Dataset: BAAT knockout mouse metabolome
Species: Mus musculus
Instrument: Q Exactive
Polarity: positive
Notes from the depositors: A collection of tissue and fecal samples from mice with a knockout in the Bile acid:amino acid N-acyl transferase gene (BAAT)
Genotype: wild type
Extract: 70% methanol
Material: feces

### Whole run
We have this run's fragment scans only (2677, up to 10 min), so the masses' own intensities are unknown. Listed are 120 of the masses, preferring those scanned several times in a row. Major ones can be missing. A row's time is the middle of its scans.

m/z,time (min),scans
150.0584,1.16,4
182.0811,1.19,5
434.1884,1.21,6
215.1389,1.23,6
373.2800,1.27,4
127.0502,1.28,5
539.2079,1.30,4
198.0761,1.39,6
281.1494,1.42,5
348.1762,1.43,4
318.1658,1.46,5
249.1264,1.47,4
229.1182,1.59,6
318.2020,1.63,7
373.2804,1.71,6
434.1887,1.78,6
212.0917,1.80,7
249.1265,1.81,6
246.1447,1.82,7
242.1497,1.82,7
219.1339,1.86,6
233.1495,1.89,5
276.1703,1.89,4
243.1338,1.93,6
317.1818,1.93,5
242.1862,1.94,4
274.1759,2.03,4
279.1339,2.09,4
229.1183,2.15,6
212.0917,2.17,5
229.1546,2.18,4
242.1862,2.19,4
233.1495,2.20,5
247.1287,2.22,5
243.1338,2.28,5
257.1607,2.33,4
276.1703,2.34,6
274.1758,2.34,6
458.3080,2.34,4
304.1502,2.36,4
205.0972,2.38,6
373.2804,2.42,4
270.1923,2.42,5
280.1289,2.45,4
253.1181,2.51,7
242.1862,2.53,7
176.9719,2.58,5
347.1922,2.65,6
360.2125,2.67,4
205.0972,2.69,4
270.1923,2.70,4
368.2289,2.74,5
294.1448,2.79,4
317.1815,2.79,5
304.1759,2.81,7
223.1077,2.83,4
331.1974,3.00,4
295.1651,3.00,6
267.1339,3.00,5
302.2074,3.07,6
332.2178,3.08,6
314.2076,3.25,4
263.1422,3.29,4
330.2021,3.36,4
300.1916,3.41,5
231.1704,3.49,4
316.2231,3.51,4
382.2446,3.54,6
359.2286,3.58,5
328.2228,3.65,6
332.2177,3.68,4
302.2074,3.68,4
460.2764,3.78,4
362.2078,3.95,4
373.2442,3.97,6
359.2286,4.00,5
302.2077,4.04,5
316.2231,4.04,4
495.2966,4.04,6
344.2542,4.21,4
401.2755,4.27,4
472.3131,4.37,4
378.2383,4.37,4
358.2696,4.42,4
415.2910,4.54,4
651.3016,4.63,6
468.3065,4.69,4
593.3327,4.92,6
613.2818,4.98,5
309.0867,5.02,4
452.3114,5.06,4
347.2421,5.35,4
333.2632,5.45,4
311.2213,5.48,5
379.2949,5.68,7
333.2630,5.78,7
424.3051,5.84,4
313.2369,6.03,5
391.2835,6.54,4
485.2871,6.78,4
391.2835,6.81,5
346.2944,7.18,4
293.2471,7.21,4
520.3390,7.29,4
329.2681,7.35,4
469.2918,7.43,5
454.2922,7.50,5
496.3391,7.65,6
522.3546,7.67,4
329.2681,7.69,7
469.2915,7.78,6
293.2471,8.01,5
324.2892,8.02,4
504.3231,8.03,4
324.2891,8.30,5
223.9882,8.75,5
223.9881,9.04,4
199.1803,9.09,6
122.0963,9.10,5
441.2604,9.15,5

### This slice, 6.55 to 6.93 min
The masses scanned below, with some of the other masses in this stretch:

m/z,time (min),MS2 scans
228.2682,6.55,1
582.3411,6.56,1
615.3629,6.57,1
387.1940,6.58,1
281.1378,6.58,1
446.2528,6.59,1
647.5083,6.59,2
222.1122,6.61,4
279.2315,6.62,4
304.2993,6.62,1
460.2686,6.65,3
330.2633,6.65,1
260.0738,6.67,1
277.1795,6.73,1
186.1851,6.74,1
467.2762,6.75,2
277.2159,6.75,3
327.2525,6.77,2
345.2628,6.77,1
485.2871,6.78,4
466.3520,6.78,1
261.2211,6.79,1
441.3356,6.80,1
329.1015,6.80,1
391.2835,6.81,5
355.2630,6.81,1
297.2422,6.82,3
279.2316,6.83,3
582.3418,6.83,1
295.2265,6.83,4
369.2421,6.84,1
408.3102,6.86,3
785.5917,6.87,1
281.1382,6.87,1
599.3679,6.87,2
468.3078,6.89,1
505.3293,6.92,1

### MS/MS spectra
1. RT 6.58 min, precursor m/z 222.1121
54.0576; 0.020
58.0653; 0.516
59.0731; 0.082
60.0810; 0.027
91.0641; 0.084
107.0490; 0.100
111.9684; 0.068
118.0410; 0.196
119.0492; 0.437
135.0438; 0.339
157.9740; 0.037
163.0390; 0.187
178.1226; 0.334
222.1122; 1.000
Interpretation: Ion formula C12H16NO3+; adduct and structure open.
Fragment ions: 222.1122 C12H16NO3+ precursor; 178.1226 C11H16NO+ (CO2 lost); 163.0390 C9H7O3+ (C3H9N lost); 135.0438 C8H7O2+ (C4H9NO lost); 119.0492 C8H7O+; 118.0410 C8H6O+•; 107.0490 C7H7O+; 60.0810 C3H10N+; 58.0653 C3H8N+

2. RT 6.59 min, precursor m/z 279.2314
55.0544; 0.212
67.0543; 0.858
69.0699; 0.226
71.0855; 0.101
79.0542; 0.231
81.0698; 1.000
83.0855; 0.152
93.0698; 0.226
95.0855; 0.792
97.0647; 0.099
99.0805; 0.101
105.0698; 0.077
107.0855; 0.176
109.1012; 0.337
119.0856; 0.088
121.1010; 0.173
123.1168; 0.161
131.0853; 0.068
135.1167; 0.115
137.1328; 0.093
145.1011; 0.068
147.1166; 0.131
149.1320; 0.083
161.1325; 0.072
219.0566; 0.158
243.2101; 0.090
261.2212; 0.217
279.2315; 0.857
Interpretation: Ion formula C18H31O2+; adduct and structure open. Likely class: Fatty Acyls.
Fragment ions: 279.2315 C18H31O2+ precursor; 261.2212 C18H29O+ (H2O lost); 243.2101 C18H27+ (2 H2O lost); 161.1325 C12H17+; 149.1320 C11H17+; 147.1166 C11H15+; 145.1011 C11H13+; 137.1328 C10H17+; 135.1167 C10H15+; 131.0853 C10H11+; 123.1168 C9H15+; 121.1010 C9H13+; 119.0856 C9H11+; 109.1012 C8H13+; 107.0855 C8H11+; 105.0698 C8H9+; 99.0805 C6H11O+; 97.0647 C6H9O+; 95.0855 C7H11+; 93.0698 C7H9+; 83.0855 C6H11+; 81.0698 C6H9+; 79.0542 C6H7+; 71.0855 C5H11+; 69.0699 C5H9+; 67.0543 C5H7+; 55.0544 C4H7+

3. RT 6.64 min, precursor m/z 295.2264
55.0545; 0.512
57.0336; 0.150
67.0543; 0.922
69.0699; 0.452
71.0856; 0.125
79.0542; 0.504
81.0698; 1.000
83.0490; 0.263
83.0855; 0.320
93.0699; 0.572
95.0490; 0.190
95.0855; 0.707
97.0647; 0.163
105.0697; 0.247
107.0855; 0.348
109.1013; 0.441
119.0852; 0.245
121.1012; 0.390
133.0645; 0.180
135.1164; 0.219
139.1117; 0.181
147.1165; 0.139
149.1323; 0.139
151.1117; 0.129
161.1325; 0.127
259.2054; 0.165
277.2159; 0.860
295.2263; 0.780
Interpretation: Ion formula C18H31O3+; adduct and structure open.
Fragment ions: 295.2263 C18H31O3+ precursor; 277.2159 C18H29O2+ (H2O lost); 259.2054 C18H27O+ (2 H2O lost); 161.1325 C12H17+; 151.1117 C10H15O+; 149.1323 C11H17+; 147.1165 C11H15+; 139.1117 C9H15O+; 135.1164 C10H15+; 133.0645 C9H9O+; 121.1012 C9H13+; 119.0852 C9H11+; 109.1013 C8H13+; 107.0855 C8H11+; 105.0697 C8H9+; 97.0647 C6H9O+; 95.0855 C7H11+; 95.0490 C6H7O+; 93.0699 C7H9+; 83.0855 C6H11+; 83.0490 C5H7O+; 81.0698 C6H9+; 79.0542 C6H7+; 71.0856 C5H11+; 69.0699 C5H9+; 67.0543 C5H7+; 57.0336 C3H5O+; 55.0545 C4H7+

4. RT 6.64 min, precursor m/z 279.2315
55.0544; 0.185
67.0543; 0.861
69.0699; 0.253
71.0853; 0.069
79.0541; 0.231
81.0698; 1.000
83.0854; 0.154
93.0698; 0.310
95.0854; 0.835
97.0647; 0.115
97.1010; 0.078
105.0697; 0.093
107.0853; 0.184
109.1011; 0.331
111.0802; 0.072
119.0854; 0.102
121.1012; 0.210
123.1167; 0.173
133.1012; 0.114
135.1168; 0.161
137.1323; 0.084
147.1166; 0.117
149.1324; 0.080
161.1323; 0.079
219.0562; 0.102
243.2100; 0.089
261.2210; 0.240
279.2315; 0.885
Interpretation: Ion formula C18H31O2+; adduct and structure open. Likely class: Fatty Acyls.
Fragment ions: 279.2315 C18H31O2+ precursor; 261.2210 C18H29O+ (H2O lost); 243.2100 C18H27+ (2 H2O lost); 161.1323 C12H17+; 149.1324 C11H17+; 147.1166 C11H15+; 137.1323 C10H17+; 135.1168 C10H15+; 133.1012 C10H13+; 123.1167 C9H15+; 121.1012 C9H13+; 119.0854 C9H11+; 111.0802 C7H11O+; 109.1011 C8H13+; 107.0853 C8H11+; 105.0697 C8H9+; 97.1010 C7H13+; 97.0647 C6H9O+; 95.0854 C7H11+; 93.0698 C7H9+; 83.0854 C6H11+; 81.0698 C6H9+; 79.0541 C6H7+; 71.0853 C5H11+; 69.0699 C5H9+; 67.0543 C5H7+; 55.0544 C4H7+

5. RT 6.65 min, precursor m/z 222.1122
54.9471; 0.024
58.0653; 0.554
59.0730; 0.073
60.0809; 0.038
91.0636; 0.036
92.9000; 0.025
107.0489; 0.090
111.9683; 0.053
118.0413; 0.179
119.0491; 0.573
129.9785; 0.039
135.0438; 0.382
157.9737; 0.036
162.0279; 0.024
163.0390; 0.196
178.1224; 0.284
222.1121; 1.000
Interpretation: Ion formula C12H16NO3+; adduct and structure open.
Fragment ions: 222.1121 C12H16NO3+ precursor; 178.1224 C11H16NO+ (CO2 lost); 163.0390 C9H7O3+ (C3H9N lost); 135.0438 C8H7O2+ (C4H9NO lost); 119.0491 C8H7O+; 118.0413 C8H6O+•; 107.0489 C7H7O+; 60.0809 C3H10N+; 58.0653 C3H8N+

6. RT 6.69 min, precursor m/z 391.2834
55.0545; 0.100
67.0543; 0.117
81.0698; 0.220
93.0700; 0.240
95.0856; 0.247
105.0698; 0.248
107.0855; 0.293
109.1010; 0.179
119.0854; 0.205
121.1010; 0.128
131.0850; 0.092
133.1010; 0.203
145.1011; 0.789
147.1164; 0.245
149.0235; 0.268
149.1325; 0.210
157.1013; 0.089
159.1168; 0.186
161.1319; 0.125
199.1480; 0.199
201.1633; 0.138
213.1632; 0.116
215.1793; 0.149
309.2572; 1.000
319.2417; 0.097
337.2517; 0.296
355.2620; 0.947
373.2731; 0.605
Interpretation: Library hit: 12-Ketolithocholic acid; C24H38O4; [M+H]+; CC(CCC(=O)O)C1CCC2C3CCC4CC(O)CCC4(C)C3CC(=O)C12C. (Lipids and lipid-like molecules > Steroids and steroid derivatives).
Fragment ions: 373.2731 C24H37O3+ (H2O lost); 355.2620 C24H35O2+ (2 H2O lost); 337.2517 C24H33O+ (3 H2O lost); 319.2417 C24H31+; 309.2572 C23H33+; 215.1793 C16H23+; 213.1632 C16H21+; 201.1633 C15H21+; 199.1480 C15H19+; 161.1319 C12H17+; 159.1168 C12H15+; 157.1013 C12H13+; 149.1325 C11H17+; 147.1164 C11H15+; 145.1011 C11H13+; 133.1010 C10H13+; 131.0850 C10H11+; 121.1010 C9H13+; 119.0854 C9H11+; 109.1010 C8H13+; 107.0855 C8H11+; 105.0698 C8H9+; 95.0856 C7H11+; 93.0700 C7H9+; 81.0698 C6H9+

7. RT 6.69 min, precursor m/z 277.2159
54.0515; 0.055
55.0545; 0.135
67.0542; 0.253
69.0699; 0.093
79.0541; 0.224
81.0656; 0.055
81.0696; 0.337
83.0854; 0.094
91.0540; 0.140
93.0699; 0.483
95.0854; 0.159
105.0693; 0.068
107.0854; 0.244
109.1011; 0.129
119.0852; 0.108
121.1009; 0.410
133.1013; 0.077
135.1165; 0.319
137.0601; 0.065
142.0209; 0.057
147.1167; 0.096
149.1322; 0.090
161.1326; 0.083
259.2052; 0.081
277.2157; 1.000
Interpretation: Ion formula C18H29O2+; adduct and structure open. Likely class: Fatty Acyls.
Fragment ions: 277.2157 C18H29O2+ precursor; 259.2052 C18H27O+ (H2O lost); 161.1326 C12H17+; 149.1322 C11H17+; 147.1167 C11H15+; 137.0601 C8H9O2+; 135.1165 C10H15+; 133.1013 C10H13+; 121.1009 C9H13+; 119.0852 C9H11+; 109.1011 C8H13+; 107.0854 C8H11+; 105.0693 C8H9+; 95.0854 C7H11+; 93.0699 C7H9+; 91.0540 C7H7+; 83.0854 C6H11+; 81.0696 C6H9+; 79.0541 C6H7+; 69.0699 C5H9+; 67.0542 C5H7+; 55.0545 C4H7+

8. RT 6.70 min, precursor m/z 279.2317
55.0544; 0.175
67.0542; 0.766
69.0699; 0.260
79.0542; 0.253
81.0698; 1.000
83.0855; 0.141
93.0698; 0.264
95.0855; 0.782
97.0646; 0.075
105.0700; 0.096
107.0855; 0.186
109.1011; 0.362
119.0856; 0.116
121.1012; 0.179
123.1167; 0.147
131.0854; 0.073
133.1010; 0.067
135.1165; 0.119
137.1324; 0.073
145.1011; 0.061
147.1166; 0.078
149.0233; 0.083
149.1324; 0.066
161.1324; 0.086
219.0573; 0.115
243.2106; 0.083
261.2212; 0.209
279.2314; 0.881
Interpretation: Ion formula C18H31O2+; adduct and structure open. Likely class: Fatty Acyls.
Fragment ions: 279.2314 C18H31O2+ precursor; 261.2212 C18H29O+ (H2O lost); 243.2106 C18H27+ (2 H2O lost); 161.1324 C12H17+; 149.1324 C11H17+; 147.1166 C11H15+; 145.1011 C11H13+; 137.1324 C10H17+; 135.1165 C10H15+; 133.1010 C10H13+; 131.0854 C10H11+; 123.1167 C9H15+; 121.1012 C9H13+; 119.0856 C9H11+; 109.1011 C8H13+; 107.0855 C8H11+; 105.0700 C8H9+; 97.0646 C6H9O+; 95.0855 C7H11+; 93.0698 C7H9+; 83.0855 C6H11+; 81.0698 C6H9+; 79.0542 C6H7+; 69.0699 C5H9+; 67.0542 C5H7+; 55.0544 C4H7+

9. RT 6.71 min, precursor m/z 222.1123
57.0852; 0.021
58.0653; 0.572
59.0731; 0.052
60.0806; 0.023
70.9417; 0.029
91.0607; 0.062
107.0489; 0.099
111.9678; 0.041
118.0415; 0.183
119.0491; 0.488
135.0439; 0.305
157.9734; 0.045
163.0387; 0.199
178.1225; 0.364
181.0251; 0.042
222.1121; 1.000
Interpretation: Ion formula C12H16NO3+; adduct and structure open.
Fragment ions: 222.1121 C12H16NO3+ precursor; 178.1225 C11H16NO+ (CO2 lost); 163.0387 C9H7O3+ (C3H9N lost); 135.0439 C8H7O2+ (C4H9NO lost); 119.0491 C8H7O+; 118.0415 C8H6O+•; 107.0489 C7H7O+; 60.0806 C3H10N+; 58.0653 C3H8N+

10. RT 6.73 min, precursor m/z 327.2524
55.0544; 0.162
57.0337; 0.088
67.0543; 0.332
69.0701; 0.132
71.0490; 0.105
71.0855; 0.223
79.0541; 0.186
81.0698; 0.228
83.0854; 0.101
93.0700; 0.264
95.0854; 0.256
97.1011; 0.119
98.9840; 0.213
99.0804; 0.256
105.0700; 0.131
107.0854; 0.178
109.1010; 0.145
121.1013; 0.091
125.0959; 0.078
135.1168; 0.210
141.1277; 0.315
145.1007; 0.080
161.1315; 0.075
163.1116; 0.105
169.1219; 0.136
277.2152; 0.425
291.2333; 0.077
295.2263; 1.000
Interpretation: Likely formula C19H34O4 ([M+H]+, ion C19H35O4+). Likely class: Fatty Acyls.
Candidates for C19H34O4 [M+H]+, with the chance of each: CCCCCC(=O)CCCC(=O)CCCCCCCC(=O)OC (in silico) 12%; other 88%
Fragment ions: 295.2263 C18H31O3+ (CH4O lost); 277.2152 C18H29O2+; 169.1219 C10H17O2+; 163.1116 C11H15O+; 161.1315 C12H17+; 145.1007 C11H13+; 141.1277 C9H17O+; 135.1168 C10H15+; 125.0959 C8H13O+; 121.1013 C9H13+; 109.1010 C8H13+; 107.0854 C8H11+; 105.0700 C8H9+; 99.0804 C6H11O+; 97.1011 C7H13+; 95.0854 C7H11+; 93.0700 C7H9+; 83.0854 C6H11+; 81.0698 C6H9+; 79.0541 C6H7+; 71.0855 C5H11+; 71.0490 C4H7O+; 69.0701 C5H9+; 67.0543 C5H7+; 57.0337 C3H5O+; 55.0544 C4H7+

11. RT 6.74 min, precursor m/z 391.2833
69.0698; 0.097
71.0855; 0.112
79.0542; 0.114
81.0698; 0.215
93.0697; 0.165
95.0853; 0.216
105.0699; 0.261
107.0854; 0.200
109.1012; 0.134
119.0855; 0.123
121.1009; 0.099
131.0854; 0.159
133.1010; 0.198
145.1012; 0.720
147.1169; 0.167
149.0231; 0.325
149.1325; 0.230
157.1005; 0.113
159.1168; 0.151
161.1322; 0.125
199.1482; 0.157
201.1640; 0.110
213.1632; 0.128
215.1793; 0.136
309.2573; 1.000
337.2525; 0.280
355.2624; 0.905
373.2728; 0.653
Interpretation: Putatively 12-Ketolithocholic acid (C24H38O4, [M+H]+): CC(CCC(=O)O)C1CCC2C3CCC4CC(O)CCC4(C)C3CC(=O)C12C. Compound class: Lipids and lipid-like molecules / Steroids and steroid derivatives.
Fragment ions: 373.2728 C24H37O3+ (H2O lost); 355.2624 C24H35O2+ (2 H2O lost); 337.2525 C24H33O+ (3 H2O lost); 309.2573 C23H33+; 215.1793 C16H23+; 213.1632 C16H21+; 201.1640 C15H21+; 199.1482 C15H19+; 161.1322 C12H17+; 159.1168 C12H15+; 157.1005 C12H13+; 149.1325 C11H17+; 147.1169 C11H15+; 145.1012 C11H13+; 133.1010 C10H13+; 131.0854 C10H11+; 121.1009 C9H13+; 119.0855 C9H11+; 109.1012 C8H13+; 107.0854 C8H11+; 105.0699 C8H9+; 95.0853 C7H11+; 93.0697 C7H9+; 81.0698 C6H9+; 79.0542 C6H7+

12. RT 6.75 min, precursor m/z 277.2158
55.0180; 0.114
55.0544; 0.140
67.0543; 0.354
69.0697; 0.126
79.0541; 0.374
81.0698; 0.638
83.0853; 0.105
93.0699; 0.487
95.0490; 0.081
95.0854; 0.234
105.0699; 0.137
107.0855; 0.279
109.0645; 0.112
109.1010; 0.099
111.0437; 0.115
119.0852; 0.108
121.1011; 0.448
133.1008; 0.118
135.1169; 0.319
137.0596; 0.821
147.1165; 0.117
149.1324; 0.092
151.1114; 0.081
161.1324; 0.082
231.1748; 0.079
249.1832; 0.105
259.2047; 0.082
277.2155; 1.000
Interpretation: Ion formula C18H29O2+; adduct and structure open. Likely class: Fatty Acyls.
Fragment ions: 277.2155 C18H29O2+ precursor; 259.2047 C18H27O+ (H2O lost); 231.1748 C16H23O+ (C2H6O lost); 161.1324 C12H17+; 151.1114 C10H15O+; 149.1324 C11H17+; 147.1165 C11H15+; 137.0596 C8H9O2+; 135.1169 C10H15+; 133.1008 C10H13+; 121.1011 C9H13+; 119.0852 C9H11+; 111.0437 C6H7O2+; 109.1010 C8H13+; 109.0645 C7H9O+; 107.0855 C8H11+; 105.0699 C8H9+; 95.0854 C7H11+; 95.0490 C6H7O+; 93.0699 C7H9+; 83.0853 C6H11+; 81.0698 C6H9+; 79.0541 C6H7+; 69.0697 C5H9+; 67.0543 C5H7+; 55.0544 C4H7+; 55.0180 C3H3O+

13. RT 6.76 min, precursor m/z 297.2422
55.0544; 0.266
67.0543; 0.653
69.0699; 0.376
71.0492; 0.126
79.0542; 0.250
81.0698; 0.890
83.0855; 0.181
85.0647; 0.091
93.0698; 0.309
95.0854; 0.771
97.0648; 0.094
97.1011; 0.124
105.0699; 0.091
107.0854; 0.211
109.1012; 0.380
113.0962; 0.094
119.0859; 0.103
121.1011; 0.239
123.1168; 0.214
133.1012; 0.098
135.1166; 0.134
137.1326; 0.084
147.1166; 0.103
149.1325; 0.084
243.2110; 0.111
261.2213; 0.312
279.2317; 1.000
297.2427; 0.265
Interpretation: Ion formula C18H33O3+; adduct and structure open.
Fragment ions: 297.2427 C18H33O3+ precursor; 279.2317 C18H31O2+ (H2O lost); 261.2213 C18H29O+ (2 H2O lost); 243.2110 C18H27+ (3 H2O lost); 149.1325 C11H17+; 147.1166 C11H15+; 137.1326 C10H17+; 135.1166 C10H15+; 133.1012 C10H13+; 123.1168 C9H15+; 121.1011 C9H13+; 119.0859 C9H11+; 113.0962 C7H13O+; 109.1012 C8H13+; 107.0854 C8H11+; 105.0699 C8H9+; 97.1011 C7H13+; 97.0648 C6H9O+; 95.0854 C7H11+; 93.0698 C7H9+; 85.0647 C5H9O+; 83.0855 C6H11+; 81.0698 C6H9+; 79.0542 C6H7+; 71.0492 C4H7O+; 69.0699 C5H9+; 67.0543 C5H7+; 55.0544 C4H7+

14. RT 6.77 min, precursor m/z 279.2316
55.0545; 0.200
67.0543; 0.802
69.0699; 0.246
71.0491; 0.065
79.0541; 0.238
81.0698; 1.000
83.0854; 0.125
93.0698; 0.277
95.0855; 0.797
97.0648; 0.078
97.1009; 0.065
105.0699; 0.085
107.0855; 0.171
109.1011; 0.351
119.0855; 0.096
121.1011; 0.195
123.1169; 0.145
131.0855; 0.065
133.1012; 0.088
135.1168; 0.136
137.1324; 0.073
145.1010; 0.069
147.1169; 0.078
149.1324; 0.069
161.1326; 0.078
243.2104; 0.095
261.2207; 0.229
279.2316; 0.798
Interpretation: Ion formula C18H31O2+; adduct and structure open. Likely class: Fatty Acyls.
Fragment ions: 279.2316 C18H31O2+ precursor; 261.2207 C18H29O+ (H2O lost); 243.2104 C18H27+ (2 H2O lost); 161.1326 C12H17+; 149.1324 C11H17+; 147.1169 C11H15+; 145.1010 C11H13+; 137.1324 C10H17+; 135.1168 C10H15+; 133.1012 C10H13+; 131.0855 C10H11+; 123.1169 C9H15+; 121.1011 C9H13+; 119.0855 C9H11+; 109.1011 C8H13+; 107.0855 C8H11+; 105.0699 C8H9+; 97.1009 C7H13+; 97.0648 C6H9O+; 95.0855 C7H11+; 93.0698 C7H9+; 83.0854 C6H11+; 81.0698 C6H9+; 79.0541 C6H7+; 71.0491 C4H7O+; 69.0699 C5H9+; 67.0543 C5H7+; 55.0545 C4H7+

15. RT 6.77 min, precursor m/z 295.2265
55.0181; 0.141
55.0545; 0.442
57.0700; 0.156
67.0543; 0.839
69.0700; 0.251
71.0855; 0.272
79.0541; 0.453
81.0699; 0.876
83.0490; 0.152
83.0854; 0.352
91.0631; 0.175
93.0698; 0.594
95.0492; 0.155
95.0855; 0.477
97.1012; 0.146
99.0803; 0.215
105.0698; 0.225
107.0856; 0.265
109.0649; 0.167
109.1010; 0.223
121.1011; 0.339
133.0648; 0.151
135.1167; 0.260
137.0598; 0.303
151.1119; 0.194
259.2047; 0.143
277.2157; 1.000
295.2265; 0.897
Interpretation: Ion formula C18H31O3+; adduct and structure open.
Fragment ions: 295.2265 C18H31O3+ precursor; 277.2157 C18H29O2+ (H2O lost); 259.2047 C18H27O+ (2 H2O lost); 151.1119 C10H15O+; 137.0598 C8H9O2+; 135.1167 C10H15+; 133.0648 C9H9O+; 121.1011 C9H13+; 109.1010 C8H13+; 109.0649 C7H9O+; 107.0856 C8H11+; 105.0698 C8H9+; 99.0803 C6H11O+; 97.1012 C7H13+; 95.0855 C7H11+; 95.0492 C6H7O+; 93.0698 C7H9+; 83.0854 C6H11+; 83.0490 C5H7O+; 81.0699 C6H9+; 79.0541 C6H7+; 71.0855 C5H11+; 69.0700 C5H9+; 67.0543 C5H7+; 57.0700 C4H9+; 55.0545 C4H7+; 55.0181 C3H3O+

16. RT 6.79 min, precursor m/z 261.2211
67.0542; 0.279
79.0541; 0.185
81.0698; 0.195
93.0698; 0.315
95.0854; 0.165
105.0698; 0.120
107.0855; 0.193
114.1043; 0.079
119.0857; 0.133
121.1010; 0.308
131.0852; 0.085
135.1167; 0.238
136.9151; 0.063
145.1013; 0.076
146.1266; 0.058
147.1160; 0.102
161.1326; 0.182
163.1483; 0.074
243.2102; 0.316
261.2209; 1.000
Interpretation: Ion formula C18H29O+; adduct and structure open.
Fragment ions: 261.2209 C18H29O+ precursor; 243.2102 C18H27+ (H2O lost); 163.1483 C12H19+ (C6H10O lost); 161.1326 C12H17+; 147.1160 C11H15+; 145.1013 C11H13+; 135.1167 C10H15+; 131.0852 C10H11+; 121.1010 C9H13+; 119.0857 C9H11+; 107.0855 C8H11+; 105.0698 C8H9+; 95.0854 C7H11+; 93.0698 C7H9+; 81.0698 C6H9+; 79.0541 C6H7+; 67.0542 C5H7+

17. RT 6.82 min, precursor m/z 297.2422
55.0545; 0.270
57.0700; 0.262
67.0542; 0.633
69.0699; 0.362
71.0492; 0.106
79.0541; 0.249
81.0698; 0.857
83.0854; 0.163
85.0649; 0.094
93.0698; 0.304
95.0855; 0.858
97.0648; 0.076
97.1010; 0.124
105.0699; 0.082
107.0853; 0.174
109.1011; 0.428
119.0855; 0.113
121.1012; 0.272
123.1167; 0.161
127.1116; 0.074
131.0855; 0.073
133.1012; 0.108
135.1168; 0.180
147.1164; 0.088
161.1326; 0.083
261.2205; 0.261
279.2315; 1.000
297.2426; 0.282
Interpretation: Ion formula C18H33O3+; adduct and structure open.
Fragment ions: 297.2426 C18H33O3+ precursor; 279.2315 C18H31O2+ (H2O lost); 261.2205 C18H29O+ (2 H2O lost); 161.1326 C12H17+; 147.1164 C11H15+; 135.1168 C10H15+; 133.1012 C10H13+; 131.0855 C10H11+; 127.1116 C8H15O+; 123.1167 C9H15+; 121.1012 C9H13+; 119.0855 C9H11+; 109.1011 C8H13+; 107.0853 C8H11+; 105.0699 C8H9+; 97.1010 C7H13+; 97.0648 C6H9O+; 95.0855 C7H11+; 93.0698 C7H9+; 85.0649 C5H9O+; 83.0854 C6H11+; 81.0698 C6H9+; 79.0541 C6H7+; 71.0492 C4H7O+; 69.0699 C5H9+; 67.0542 C5H7+; 57.0700 C4H9+; 55.0545 C4H7+

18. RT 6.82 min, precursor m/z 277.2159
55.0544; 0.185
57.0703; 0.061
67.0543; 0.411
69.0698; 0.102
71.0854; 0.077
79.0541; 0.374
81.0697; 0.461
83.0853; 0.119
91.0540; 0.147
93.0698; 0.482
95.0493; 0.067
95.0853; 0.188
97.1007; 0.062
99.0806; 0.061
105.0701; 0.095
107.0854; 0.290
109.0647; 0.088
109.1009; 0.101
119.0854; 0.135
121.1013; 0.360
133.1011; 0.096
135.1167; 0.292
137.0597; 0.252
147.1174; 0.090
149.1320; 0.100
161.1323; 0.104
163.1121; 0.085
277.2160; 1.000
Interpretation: Ion formula C18H29O2+; adduct and structure open.
Fragment ions: 277.2160 C18H29O2+ precursor; 163.1121 C11H15O+; 161.1323 C12H17+; 149.1320 C11H17+; 147.1174 C11H15+; 137.0597 C8H9O2+; 135.1167 C10H15+; 133.1011 C10H13+; 121.1013 C9H13+; 119.0854 C9H11+; 109.1009 C8H13+; 109.0647 C7H9O+; 107.0854 C8H11+; 105.0701 C8H9+; 99.0806 C6H11O+; 97.1007 C7H13+; 95.0853 C7H11+; 95.0493 C6H7O+; 93.0698 C7H9+; 91.0540 C7H7+; 83.0853 C6H11+; 81.0697 C6H9+; 79.0541 C6H7+; 71.0854 C5H11+; 69.0698 C5H9+; 67.0543 C5H7+; 57.0703 C4H9+; 55.0544 C4H7+

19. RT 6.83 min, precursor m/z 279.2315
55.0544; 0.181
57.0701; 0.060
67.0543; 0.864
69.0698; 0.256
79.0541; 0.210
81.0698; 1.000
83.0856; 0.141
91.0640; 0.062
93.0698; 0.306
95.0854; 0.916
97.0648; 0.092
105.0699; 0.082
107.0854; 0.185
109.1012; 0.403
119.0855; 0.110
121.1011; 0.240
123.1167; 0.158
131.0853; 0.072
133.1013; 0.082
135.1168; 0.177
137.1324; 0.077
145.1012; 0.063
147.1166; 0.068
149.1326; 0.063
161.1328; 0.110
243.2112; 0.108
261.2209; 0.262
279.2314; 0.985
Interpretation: Ion formula C18H31O2+; adduct and structure open. Likely class: Fatty Acyls.
Fragment ions: 279.2314 C18H31O2+ precursor; 261.2209 C18H29O+ (H2O lost); 243.2112 C18H27+ (2 H2O lost); 161.1328 C12H17+; 149.1326 C11H17+; 147.1166 C11H15+; 145.1012 C11H13+; 137.1324 C10H17+; 135.1168 C10H15+; 133.1013 C10H13+; 131.0853 C10H11+; 123.1167 C9H15+; 121.1011 C9H13+; 119.0855 C9H11+; 109.1012 C8H13+; 107.0854 C8H11+; 105.0699 C8H9+; 97.0648 C6H9O+; 95.0854 C7H11+; 93.0698 C7H9+; 83.0856 C6H11+; 81.0698 C6H9+; 79.0541 C6H7+; 69.0698 C5H9+; 67.0543 C5H7+; 57.0701 C4H9+; 55.0544 C4H7+

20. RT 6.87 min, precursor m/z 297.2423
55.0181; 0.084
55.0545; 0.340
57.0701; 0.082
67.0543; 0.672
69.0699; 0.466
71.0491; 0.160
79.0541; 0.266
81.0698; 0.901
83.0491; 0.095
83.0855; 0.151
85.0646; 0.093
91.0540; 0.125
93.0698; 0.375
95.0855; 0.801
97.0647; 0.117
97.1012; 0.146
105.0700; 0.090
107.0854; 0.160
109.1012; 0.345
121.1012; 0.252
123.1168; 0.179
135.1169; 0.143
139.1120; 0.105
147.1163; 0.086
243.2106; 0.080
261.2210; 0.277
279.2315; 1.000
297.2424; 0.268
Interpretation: Ion formula C18H33O3+; adduct and structure open.
Fragment ions: 297.2424 C18H33O3+ precursor; 279.2315 C18H31O2+ (H2O lost); 261.2210 C18H29O+ (2 H2O lost); 243.2106 C18H27+ (3 H2O lost); 147.1163 C11H15+; 139.1120 C9H15O+; 135.1169 C10H15+; 123.1168 C9H15+; 121.1012 C9H13+; 109.1012 C8H13+; 107.0854 C8H11+; 105.0700 C8H9+; 97.1012 C7H13+; 97.0647 C6H9O+; 95.0855 C7H11+; 93.0698 C7H9+; 91.0540 C7H7+; 85.0646 C5H9O+; 83.0855 C6H11+; 83.0491 C5H7O+; 81.0698 C6H9+; 79.0541 C6H7+; 71.0491 C4H7O+; 69.0699 C5H9+; 67.0543 C5H7+; 57.0701 C4H9+; 55.0545 C4H7+; 55.0181 C3H3O+

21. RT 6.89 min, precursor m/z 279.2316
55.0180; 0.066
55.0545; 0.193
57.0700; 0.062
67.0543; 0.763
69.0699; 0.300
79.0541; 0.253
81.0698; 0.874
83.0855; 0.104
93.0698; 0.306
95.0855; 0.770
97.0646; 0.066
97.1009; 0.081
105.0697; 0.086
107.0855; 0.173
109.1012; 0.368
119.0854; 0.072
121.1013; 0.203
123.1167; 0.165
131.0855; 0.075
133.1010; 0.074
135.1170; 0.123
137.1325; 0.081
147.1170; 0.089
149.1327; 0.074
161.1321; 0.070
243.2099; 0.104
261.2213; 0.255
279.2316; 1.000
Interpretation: Ion formula C18H31O2+; adduct and structure open. Likely class: Fatty Acyls.
Fragment ions: 279.2316 C18H31O2+ precursor; 261.2213 C18H29O+ (H2O lost); 243.2099 C18H27+ (2 H2O lost); 161.1321 C12H17+; 149.1327 C11H17+; 147.1170 C11H15+; 137.1325 C10H17+; 135.1170 C10H15+; 133.1010 C10H13+; 131.0855 C10H11+; 123.1167 C9H15+; 121.1013 C9H13+; 119.0854 C9H11+; 109.1012 C8H13+; 107.0855 C8H11+; 105.0697 C8H9+; 97.1009 C7H13+; 97.0646 C6H9O+; 95.0855 C7H11+; 93.0698 C7H9+; 83.0855 C6H11+; 81.0698 C6H9+; 79.0541 C6H7+; 69.0699 C5H9+; 67.0543 C5H7+; 57.0700 C4H9+; 55.0545 C4H7+; 55.0180 C3H3O+

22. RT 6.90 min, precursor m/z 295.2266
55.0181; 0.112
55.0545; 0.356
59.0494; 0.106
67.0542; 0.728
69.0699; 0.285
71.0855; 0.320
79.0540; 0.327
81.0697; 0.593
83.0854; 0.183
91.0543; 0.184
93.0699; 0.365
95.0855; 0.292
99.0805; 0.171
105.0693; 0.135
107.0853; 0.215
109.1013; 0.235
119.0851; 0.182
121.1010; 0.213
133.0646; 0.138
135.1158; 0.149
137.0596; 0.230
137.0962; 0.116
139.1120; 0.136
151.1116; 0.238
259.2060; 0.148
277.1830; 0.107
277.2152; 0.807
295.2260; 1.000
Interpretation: Ion formula C18H31O3+; adduct and structure open.
Fragment ions: 295.2260 C18H31O3+ precursor; 277.2152 C18H29O2+ (H2O lost); 259.2060 C18H27O+ (2 H2O lost); 151.1116 C10H15O+; 139.1120 C9H15O+; 137.0962 C9H13O+; 137.0596 C8H9O2+; 135.1158 C10H15+; 133.0646 C9H9O+; 121.1010 C9H13+; 119.0851 C9H11+; 109.1013 C8H13+; 107.0853 C8H11+; 105.0693 C8H9+; 99.0805 C6H11O+; 95.0855 C7H11+; 93.0699 C7H9+; 91.0543 C7H7+; 83.0854 C6H11+; 81.0697 C6H9+; 79.0540 C6H7+; 71.0855 C5H11+; 69.0699 C5H9+; 67.0542 C5H7+; 59.0494 C3H7O+; 55.0545 C4H7+; 55.0181 C3H3O+

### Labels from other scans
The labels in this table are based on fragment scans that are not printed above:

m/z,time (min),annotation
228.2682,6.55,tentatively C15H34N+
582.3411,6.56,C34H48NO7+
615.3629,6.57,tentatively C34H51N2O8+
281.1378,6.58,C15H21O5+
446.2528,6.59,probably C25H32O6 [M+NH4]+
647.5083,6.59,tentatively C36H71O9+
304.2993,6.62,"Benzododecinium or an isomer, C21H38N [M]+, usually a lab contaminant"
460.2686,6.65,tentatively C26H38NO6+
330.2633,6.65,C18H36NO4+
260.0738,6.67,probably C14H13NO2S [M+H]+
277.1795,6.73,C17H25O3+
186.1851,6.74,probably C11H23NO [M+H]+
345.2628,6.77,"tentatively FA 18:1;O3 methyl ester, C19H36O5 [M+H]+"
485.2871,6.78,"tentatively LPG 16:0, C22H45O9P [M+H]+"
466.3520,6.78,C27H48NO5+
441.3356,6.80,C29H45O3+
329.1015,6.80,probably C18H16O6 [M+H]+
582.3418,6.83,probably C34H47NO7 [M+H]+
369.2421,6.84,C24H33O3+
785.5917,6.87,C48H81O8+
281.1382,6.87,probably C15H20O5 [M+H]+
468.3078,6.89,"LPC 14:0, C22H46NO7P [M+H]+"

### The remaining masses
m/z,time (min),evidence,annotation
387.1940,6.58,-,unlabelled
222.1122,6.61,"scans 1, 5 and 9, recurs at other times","C12H16NO3+ (perhaps background, or a peak's tail)"
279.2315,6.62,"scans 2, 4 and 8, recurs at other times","C18H31O2+ (perhaps background, or a peak's tail)"
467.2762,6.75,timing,probably [M+H-H2O]+ of the molecule that gives 485.2871 (tentatively LPG 16:0)
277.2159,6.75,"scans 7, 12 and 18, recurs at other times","C18H29O2+ (perhaps background, or a peak's tail)"
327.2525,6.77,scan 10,probably C19H34O4 [M+H]+
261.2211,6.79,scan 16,C18H29O+
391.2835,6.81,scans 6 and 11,"putatively 12-Ketolithocholic acid, C24H38O4 [M+H]+"
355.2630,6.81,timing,probably [M+H-2H2O]+ of the molecule that gives 391.2835 (putatively 12-Ketolithocholic acid)
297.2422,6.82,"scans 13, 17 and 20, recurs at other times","C18H33O3+ (perhaps background, or a peak's tail)"
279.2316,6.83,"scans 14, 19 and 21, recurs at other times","C18H31O2+ (perhaps background, or a peak's tail)"
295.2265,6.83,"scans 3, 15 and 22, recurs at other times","C18H31O3+ (perhaps background, or a peak's tail)"
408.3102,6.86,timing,probably [M+NH4]+ of the molecule that gives 391.2835 (putatively 12-Ketolithocholic acid)
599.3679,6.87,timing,probably [M+NH4]+ of the molecule that gives 582.3418 (C34H47NO7)
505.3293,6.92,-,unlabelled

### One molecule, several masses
- At 6.78 min, 2 masses probably come from one molecule, tentatively LPG 16:0 (C22H45O9P): 485.2871 [M+H]+ and 467.2762 [M+H-H2O]+.
- At 6.81 min, 3 masses probably come from one molecule, putatively 12-Ketolithocholic acid (C24H38O4): 391.2835 [M+H]+, 408.3102 [M+NH4]+ and 355.2630 [M+H-2H2O]+.
- At 6.83 min, 2 masses probably come from one molecule, C34H47NO7: 582.3418 [M+H]+ and 599.3679 [M+NH4]+.